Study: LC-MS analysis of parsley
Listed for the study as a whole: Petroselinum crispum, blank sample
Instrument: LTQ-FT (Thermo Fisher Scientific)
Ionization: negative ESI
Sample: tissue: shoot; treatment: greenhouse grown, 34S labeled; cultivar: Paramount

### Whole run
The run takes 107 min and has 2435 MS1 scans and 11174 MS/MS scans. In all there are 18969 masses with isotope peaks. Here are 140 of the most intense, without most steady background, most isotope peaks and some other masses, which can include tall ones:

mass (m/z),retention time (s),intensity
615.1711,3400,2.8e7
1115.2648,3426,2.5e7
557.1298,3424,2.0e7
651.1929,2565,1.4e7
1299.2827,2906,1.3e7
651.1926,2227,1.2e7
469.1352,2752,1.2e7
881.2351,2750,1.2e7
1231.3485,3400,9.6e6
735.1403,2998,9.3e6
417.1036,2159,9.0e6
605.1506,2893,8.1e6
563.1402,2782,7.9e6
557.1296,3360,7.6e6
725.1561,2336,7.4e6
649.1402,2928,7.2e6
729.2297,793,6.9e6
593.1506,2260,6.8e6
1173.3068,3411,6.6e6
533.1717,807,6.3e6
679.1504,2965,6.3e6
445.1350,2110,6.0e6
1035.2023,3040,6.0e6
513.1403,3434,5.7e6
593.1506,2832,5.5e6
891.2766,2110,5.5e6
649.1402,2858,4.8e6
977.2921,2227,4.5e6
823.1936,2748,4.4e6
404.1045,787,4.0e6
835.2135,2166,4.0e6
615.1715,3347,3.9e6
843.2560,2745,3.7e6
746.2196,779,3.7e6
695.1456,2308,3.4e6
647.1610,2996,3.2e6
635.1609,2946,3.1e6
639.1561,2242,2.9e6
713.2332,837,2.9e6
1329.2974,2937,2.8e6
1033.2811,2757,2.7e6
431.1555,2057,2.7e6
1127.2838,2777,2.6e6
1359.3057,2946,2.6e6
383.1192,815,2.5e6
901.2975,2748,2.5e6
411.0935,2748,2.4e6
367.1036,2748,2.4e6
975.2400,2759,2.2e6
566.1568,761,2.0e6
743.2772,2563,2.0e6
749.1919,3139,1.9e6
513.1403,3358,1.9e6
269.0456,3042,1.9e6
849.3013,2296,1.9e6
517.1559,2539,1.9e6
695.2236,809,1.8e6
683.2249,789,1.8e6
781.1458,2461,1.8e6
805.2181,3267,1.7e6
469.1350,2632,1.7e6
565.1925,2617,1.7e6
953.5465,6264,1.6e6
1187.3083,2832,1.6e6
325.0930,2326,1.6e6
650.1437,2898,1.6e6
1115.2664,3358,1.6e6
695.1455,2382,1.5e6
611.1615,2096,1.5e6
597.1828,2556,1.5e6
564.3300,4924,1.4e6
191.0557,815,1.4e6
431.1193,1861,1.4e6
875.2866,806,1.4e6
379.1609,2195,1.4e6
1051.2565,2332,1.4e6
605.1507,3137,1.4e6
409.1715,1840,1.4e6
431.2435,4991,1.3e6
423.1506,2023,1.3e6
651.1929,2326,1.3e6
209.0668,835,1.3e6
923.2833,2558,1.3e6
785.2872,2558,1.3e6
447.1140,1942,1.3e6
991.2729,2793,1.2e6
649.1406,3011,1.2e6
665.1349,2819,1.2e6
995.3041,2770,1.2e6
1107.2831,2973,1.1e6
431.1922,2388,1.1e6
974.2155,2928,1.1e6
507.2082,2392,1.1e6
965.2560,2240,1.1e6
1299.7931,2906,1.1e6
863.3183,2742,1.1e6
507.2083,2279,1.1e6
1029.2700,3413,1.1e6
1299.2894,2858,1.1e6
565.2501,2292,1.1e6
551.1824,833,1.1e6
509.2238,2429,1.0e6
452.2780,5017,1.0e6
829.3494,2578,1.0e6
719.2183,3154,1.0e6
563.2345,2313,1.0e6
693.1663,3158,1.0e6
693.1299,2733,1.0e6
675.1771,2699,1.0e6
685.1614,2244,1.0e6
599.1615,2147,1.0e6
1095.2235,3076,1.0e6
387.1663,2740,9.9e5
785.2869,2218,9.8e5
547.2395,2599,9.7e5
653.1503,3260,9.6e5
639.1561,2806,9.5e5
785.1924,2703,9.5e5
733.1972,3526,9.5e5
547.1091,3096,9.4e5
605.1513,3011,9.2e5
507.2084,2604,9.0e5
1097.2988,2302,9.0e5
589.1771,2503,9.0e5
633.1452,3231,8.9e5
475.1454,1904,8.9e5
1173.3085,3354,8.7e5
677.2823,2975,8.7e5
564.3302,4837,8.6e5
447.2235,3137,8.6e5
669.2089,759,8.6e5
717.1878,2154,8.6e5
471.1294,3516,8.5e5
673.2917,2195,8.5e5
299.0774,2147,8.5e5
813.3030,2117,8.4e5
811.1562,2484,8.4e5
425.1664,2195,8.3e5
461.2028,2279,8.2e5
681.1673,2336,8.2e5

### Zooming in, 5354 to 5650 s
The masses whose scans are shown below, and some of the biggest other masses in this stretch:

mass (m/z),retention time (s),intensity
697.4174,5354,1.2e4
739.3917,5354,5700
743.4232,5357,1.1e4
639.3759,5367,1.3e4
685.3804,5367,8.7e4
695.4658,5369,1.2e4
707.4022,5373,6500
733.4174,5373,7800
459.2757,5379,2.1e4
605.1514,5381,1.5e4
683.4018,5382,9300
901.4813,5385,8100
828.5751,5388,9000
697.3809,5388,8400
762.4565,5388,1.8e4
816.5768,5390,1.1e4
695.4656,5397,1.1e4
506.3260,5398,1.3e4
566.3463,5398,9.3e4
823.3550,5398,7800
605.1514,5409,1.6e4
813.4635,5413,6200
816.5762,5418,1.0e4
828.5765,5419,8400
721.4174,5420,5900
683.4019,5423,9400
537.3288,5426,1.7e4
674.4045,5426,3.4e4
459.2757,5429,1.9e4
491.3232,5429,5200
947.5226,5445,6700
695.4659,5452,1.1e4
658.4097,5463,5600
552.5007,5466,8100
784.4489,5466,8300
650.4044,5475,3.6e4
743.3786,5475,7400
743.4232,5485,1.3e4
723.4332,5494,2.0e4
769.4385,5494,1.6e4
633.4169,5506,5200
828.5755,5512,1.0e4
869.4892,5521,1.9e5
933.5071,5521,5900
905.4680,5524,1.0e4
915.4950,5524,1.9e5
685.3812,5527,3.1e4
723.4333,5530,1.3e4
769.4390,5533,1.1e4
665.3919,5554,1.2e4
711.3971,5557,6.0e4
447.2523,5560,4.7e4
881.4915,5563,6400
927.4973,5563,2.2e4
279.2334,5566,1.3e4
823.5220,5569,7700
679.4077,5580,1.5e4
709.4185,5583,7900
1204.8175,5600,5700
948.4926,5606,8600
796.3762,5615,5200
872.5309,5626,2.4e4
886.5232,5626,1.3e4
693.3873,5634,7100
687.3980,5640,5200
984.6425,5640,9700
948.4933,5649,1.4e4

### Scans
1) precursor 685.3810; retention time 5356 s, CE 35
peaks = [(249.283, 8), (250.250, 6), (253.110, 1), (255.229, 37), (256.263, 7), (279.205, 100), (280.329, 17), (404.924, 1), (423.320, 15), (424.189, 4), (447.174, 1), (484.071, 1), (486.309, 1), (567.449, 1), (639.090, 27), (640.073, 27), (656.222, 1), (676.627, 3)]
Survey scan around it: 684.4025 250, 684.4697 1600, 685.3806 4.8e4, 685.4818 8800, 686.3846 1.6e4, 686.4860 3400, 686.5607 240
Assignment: Best ion formula, uncertain: C35H57O13-. A better scan would help confirm this. Some main peaks are unassigned, so the spectrum may be mixed.

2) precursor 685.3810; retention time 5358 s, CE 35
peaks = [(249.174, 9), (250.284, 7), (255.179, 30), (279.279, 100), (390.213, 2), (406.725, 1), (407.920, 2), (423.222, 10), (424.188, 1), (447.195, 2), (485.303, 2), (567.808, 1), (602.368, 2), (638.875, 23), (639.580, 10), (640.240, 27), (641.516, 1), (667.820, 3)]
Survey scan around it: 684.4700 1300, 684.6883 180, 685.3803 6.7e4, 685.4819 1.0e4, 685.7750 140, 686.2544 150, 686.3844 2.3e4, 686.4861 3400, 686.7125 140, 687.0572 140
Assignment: Best ion formula, uncertain: C35H57O13-. A better scan would help confirm this. Some main peaks are unassigned, so the spectrum may be mixed.

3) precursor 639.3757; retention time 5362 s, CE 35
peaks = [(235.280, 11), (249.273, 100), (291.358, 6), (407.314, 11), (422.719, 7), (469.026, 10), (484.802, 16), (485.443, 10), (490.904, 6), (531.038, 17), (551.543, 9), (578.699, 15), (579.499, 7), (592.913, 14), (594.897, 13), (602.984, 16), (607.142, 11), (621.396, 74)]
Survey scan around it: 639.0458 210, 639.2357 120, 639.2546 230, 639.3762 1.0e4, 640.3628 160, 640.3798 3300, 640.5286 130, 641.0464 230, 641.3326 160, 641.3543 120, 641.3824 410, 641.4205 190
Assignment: Best ion formula, uncertain: C34H55O11-. This ion alone may not settle the call. Some main peaks are unassigned, so the spectrum may be mixed.

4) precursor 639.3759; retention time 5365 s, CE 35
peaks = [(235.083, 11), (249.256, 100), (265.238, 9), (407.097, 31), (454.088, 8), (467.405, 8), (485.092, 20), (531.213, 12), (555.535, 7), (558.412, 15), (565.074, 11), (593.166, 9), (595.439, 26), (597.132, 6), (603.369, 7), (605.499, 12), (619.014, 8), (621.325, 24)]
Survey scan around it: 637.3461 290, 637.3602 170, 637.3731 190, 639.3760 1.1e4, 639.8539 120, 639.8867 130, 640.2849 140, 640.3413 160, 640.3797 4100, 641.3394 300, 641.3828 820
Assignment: Best ion formula, uncertain: C34H55O11-. This ion alone may not settle the call. Some main peaks are unassigned, so the spectrum may be mixed.

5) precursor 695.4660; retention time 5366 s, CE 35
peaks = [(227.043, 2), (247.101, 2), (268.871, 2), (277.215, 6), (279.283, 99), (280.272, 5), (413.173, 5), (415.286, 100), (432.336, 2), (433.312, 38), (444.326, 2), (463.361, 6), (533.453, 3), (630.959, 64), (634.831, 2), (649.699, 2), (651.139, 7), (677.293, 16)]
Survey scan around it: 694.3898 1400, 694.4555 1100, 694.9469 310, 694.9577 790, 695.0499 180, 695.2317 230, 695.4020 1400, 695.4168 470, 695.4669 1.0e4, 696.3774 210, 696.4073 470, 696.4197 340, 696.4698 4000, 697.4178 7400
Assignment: Assigned ions: 415.286 C26H39O4-, 413.173 C20H30O7P-. Tentatively the lipid PA 36:4 (C39H69O8P, [M-H]-). Some main peaks are unassigned, so the spectrum may be mixed.

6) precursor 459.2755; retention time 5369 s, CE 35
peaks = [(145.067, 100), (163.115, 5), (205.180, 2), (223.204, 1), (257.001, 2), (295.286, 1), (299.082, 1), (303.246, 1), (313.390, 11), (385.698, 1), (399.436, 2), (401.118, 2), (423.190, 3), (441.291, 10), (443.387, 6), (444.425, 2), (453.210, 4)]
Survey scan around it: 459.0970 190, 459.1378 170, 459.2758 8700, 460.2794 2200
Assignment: Best ion formula, uncertain: C27H39O6-.

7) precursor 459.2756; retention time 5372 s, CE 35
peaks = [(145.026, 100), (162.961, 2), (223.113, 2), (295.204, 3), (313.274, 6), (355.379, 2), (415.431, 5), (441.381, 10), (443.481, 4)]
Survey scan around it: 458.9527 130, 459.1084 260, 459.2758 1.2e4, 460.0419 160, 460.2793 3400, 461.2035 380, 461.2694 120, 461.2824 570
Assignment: Best ion formula, uncertain: C27H39O6-. Some main peaks are unassigned, so the spectrum may be mixed.

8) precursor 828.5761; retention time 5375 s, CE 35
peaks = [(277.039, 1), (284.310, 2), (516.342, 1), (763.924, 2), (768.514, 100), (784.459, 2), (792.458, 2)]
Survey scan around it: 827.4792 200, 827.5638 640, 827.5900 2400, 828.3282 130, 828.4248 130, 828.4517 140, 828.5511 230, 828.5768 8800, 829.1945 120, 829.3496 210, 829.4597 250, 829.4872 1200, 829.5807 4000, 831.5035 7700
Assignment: Best ion formula, uncertain: C45H83NO10P-.

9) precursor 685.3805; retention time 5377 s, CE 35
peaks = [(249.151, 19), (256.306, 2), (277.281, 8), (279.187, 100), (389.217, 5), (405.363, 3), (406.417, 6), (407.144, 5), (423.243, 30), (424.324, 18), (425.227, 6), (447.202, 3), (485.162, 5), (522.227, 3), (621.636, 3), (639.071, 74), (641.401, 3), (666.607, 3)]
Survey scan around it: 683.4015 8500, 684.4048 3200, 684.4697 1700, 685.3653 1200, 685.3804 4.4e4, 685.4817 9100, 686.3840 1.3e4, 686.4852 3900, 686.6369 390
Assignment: Best ion formula, uncertain: C35H57O13-. A better scan would help confirm this. Some main peaks are unassigned, so the spectrum may be mixed.

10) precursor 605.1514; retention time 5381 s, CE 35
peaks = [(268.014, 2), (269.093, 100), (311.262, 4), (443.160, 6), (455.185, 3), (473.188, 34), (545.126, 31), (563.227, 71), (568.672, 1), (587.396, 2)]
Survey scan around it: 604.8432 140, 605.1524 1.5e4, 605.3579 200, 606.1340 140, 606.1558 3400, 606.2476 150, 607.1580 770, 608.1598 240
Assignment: Ion formula C28H29O15-; adduct and structure open. A better scan would help confirm this. Some main peaks are unassigned, so the spectrum may be mixed.

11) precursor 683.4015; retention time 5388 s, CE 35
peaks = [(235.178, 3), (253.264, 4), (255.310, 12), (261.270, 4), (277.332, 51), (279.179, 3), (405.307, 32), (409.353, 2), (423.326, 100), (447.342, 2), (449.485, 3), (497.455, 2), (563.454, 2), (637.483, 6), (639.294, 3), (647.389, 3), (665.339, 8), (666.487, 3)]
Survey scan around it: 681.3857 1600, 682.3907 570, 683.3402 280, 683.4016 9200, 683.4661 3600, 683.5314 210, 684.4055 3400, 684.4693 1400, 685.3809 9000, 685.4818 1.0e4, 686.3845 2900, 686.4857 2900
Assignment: Best ion formula, uncertain: C36H59O12-.

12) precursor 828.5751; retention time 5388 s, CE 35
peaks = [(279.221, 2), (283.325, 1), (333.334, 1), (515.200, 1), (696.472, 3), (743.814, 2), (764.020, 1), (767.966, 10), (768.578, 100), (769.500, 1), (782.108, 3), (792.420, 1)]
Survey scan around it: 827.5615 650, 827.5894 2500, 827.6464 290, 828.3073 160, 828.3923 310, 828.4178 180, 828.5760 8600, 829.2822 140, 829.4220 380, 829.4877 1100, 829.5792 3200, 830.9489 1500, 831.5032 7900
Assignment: Best ion formula, uncertain: C45H83NO10P-.

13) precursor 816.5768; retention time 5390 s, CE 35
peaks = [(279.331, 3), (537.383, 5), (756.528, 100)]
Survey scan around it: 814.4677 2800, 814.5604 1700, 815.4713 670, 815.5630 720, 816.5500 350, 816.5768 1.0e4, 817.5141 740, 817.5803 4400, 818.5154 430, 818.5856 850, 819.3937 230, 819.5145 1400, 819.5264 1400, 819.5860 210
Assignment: Best ion formula, uncertain: C44H83NO10P-.

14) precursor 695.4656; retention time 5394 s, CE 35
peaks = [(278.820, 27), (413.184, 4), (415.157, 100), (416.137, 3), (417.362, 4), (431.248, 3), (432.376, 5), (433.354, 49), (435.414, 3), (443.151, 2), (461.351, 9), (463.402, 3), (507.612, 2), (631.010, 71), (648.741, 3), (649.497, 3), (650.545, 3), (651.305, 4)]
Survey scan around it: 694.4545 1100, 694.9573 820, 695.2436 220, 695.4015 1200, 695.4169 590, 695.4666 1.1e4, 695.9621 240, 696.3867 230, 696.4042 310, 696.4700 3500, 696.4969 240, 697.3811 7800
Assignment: Ion formula C39H68O8P-; adduct and structure open. A better scan would help confirm this. Some main peaks are unassigned, so the spectrum may be mixed.

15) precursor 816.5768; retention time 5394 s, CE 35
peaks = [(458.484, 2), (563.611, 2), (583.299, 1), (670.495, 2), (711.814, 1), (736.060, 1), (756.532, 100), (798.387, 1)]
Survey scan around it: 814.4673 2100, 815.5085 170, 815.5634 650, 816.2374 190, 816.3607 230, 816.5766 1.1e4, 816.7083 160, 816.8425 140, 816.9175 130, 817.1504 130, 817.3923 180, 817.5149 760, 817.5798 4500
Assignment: Best ion formula, uncertain: C44H83NO10P-. Class: Glycerophospholipids.

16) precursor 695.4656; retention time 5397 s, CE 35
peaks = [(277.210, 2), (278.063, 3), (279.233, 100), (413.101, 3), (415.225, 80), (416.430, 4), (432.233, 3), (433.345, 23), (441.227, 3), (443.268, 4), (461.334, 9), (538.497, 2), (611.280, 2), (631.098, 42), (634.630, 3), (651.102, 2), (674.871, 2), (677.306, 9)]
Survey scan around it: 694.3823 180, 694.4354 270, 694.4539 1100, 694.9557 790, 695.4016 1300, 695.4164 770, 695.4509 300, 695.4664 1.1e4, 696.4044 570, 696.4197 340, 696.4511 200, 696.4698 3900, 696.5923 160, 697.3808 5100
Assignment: Assigned product ions: 433.345 C24H50O4P-, 415.225 C21H36O6P-, 279.233 C18H31O2-. Ion formula C39H68O8P-; adduct and structure open.

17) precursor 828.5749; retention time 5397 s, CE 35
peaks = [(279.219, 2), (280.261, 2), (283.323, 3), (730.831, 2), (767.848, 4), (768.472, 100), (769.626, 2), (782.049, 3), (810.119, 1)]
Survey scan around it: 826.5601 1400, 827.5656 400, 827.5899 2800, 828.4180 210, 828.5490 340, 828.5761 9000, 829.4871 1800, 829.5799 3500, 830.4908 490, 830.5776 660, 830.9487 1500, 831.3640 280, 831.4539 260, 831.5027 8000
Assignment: Best ion formula, uncertain: C45H83NO10P-. Some main peaks are unassigned, so the spectrum may be mixed.

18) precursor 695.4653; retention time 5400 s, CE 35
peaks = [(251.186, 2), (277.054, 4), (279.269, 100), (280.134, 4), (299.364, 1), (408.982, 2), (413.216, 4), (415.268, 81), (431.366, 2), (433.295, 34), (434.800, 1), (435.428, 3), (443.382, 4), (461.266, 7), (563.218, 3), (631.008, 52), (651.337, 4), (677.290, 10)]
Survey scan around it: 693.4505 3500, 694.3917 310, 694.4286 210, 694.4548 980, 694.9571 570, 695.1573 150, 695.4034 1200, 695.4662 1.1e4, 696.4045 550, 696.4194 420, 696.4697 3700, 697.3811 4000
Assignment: Likely formula C39H69O8P ([M-H]-, ion C39H68O8P-). A better scan would help confirm this.

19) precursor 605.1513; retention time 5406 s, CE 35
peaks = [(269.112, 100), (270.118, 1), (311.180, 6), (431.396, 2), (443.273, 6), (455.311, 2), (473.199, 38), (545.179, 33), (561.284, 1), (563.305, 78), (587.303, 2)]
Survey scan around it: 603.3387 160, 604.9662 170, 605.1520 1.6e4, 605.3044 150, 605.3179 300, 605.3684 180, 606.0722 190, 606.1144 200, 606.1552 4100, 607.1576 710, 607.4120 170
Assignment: Best ion formula, uncertain: C28H29O15-. A better scan would help confirm this. Some main peaks are unassigned, so the spectrum may be mixed.

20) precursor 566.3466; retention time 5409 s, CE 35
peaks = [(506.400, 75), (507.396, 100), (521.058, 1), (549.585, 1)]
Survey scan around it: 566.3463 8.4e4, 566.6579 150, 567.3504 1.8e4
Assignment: Ion formula C27H53NO9P-; adduct and structure open. A better scan would help confirm this. Some main peaks are unassigned, so the spectrum may be mixed.

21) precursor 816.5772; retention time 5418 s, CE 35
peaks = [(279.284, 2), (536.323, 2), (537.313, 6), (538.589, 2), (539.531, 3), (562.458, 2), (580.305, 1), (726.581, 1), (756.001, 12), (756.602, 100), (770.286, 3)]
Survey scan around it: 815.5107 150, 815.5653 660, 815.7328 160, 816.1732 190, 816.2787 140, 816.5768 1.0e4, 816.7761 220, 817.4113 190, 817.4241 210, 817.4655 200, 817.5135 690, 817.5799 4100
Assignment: Best ion formula, uncertain: C44H83NO10P-.

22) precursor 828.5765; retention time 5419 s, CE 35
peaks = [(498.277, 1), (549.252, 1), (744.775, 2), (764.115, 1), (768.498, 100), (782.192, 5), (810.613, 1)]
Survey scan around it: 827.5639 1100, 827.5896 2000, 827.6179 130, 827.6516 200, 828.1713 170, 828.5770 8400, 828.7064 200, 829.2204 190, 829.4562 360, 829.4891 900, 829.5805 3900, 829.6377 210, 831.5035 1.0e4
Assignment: Tentatively the lipid PC 36:3 (C44H82NO8P, [M+HCOO]-).

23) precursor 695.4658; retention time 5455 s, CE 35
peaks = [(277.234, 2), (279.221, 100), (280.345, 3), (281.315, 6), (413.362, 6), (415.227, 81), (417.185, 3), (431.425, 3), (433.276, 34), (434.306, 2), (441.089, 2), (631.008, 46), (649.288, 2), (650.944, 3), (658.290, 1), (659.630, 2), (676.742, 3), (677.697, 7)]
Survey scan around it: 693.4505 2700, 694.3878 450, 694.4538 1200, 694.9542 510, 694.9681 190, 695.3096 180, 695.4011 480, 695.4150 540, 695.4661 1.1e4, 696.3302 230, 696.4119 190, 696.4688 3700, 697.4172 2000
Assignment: Ion formula C39H68O8P-; adduct and structure open. A better scan would help confirm this. Some main peaks are unassigned, so the spectrum may be mixed.

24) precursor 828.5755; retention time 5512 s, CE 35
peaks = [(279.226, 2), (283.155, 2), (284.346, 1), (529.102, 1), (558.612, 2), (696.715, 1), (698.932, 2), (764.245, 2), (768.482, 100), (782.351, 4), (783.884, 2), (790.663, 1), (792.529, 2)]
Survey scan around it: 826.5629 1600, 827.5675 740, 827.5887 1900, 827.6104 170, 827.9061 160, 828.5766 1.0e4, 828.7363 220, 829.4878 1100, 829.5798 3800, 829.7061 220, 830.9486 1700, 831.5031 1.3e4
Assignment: Best ion formula, uncertain: C45H83NO10P-. Some main peaks are unassigned, so the spectrum may be mixed.

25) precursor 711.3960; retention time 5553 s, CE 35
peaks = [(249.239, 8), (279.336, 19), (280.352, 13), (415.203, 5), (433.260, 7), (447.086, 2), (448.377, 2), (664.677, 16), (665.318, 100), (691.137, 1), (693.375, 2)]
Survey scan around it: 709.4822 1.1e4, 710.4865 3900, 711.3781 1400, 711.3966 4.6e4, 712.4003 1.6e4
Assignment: Ion formula C37H59O13-; adduct and structure open. A better scan would help confirm this. Some main peaks are unassigned, so the spectrum may be mixed.

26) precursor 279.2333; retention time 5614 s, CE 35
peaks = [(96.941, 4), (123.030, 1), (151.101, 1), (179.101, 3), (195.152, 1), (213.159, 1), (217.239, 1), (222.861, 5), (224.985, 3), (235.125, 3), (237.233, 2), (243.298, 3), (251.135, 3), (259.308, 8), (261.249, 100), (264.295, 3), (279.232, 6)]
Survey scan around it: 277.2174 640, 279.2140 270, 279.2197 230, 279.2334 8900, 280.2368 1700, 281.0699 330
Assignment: Best ion formula, uncertain: C18H31O2-. A better scan would help confirm this. Some main peaks are unassigned, so the spectrum may be mixed.

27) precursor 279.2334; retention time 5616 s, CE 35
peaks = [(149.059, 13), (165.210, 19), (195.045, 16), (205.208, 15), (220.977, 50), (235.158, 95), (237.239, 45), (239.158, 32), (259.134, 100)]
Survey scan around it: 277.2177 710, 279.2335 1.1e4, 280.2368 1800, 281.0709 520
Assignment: Best ion formula, uncertain: C18H31O2-. A better scan would help confirm this. Some main peaks are unassigned, so the spectrum may be mixed.

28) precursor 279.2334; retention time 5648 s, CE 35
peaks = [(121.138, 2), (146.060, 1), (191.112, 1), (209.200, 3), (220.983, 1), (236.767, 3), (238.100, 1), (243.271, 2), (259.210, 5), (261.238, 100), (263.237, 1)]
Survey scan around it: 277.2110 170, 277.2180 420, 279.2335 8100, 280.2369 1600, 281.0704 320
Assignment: Ion formula C18H31O2-; adduct and structure open. Possibly formed in the source. Some main peaks are unassigned, so the spectrum may be mixed.

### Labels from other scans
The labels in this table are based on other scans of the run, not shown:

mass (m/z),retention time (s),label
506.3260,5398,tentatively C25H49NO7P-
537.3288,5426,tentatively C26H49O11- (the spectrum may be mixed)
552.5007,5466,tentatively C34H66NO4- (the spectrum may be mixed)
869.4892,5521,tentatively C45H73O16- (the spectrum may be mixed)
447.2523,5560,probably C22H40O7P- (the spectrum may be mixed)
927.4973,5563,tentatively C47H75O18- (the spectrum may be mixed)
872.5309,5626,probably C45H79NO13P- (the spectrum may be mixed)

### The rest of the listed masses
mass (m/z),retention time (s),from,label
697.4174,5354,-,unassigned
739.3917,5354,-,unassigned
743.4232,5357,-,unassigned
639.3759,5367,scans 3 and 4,tentatively C34H55O11- (the spectrum may be mixed)
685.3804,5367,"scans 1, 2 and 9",tentatively C35H57O13- (the spectrum may be mixed)
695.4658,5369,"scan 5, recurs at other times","tentatively PA 36:4, C39H69O8P [M-H]- (the spectrum may be mixed) (perhaps background, or a peak's tail)"
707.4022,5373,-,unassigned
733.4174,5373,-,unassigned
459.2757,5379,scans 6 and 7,tentatively C27H39O6-
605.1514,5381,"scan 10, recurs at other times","probably C28H29O15- (the spectrum may be mixed) (perhaps background, or a peak's tail)"
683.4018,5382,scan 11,tentatively C36H59O12-
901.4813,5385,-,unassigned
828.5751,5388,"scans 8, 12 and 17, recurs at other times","tentatively C45H83NO10P- (perhaps background, or a peak's tail)"
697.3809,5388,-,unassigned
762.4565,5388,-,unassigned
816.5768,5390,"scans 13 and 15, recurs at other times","tentatively C44H83NO10P- (perhaps background, or a peak's tail)"
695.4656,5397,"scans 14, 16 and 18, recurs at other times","probably C39H69O8P [M-H]- (perhaps background, or a peak's tail)"
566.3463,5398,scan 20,probably C27H53NO9P- (the spectrum may be mixed)
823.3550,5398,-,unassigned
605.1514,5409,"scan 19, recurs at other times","tentatively C28H29O15- (the spectrum may be mixed) (perhaps background, or a peak's tail)"
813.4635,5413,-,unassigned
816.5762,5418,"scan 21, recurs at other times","tentatively C44H83NO10P- (perhaps background, or a peak's tail)"
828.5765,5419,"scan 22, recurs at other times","tentatively PC 36:3, C44H82NO8P [M+HCOO]- (perhaps background, or a peak's tail)"
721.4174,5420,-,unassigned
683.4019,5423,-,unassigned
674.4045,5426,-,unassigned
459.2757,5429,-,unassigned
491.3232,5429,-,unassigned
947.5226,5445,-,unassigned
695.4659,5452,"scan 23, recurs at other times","probably C39H68O8P- (the spectrum may be mixed) (perhaps background, or a peak's tail)"
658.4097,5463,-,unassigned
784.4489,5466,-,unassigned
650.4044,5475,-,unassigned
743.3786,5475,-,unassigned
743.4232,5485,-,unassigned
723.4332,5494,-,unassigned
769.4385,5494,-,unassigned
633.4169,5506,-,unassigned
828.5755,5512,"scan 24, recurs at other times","tentatively C45H83NO10P- (the spectrum may be mixed) (perhaps background, or a peak's tail)"
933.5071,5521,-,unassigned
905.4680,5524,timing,probably [M+Cl]- of the molecule that gives 869.4892 (tentatively C45H74O16)
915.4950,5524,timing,probably [M+HCOO]- of the molecule that gives 869.4892 (tentatively C45H74O16)
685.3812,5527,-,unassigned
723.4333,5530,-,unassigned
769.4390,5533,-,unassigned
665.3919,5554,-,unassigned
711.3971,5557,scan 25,probably C37H59O13- (the spectrum may be mixed)
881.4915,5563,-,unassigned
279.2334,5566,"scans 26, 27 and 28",tentatively C18H31O2- (the spectrum may be mixed)
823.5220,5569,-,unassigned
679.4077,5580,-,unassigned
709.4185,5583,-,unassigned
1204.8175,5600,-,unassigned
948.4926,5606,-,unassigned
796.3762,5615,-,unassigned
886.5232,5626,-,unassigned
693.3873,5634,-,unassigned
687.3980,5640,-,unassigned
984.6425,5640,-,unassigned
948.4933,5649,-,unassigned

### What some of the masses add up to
- At 5521 s, 3 masses probably come from one molecule, C45H74O16: 869.4892 [M-H]-, 915.4950 [M+HCOO]- and 905.4680 [M+Cl]-.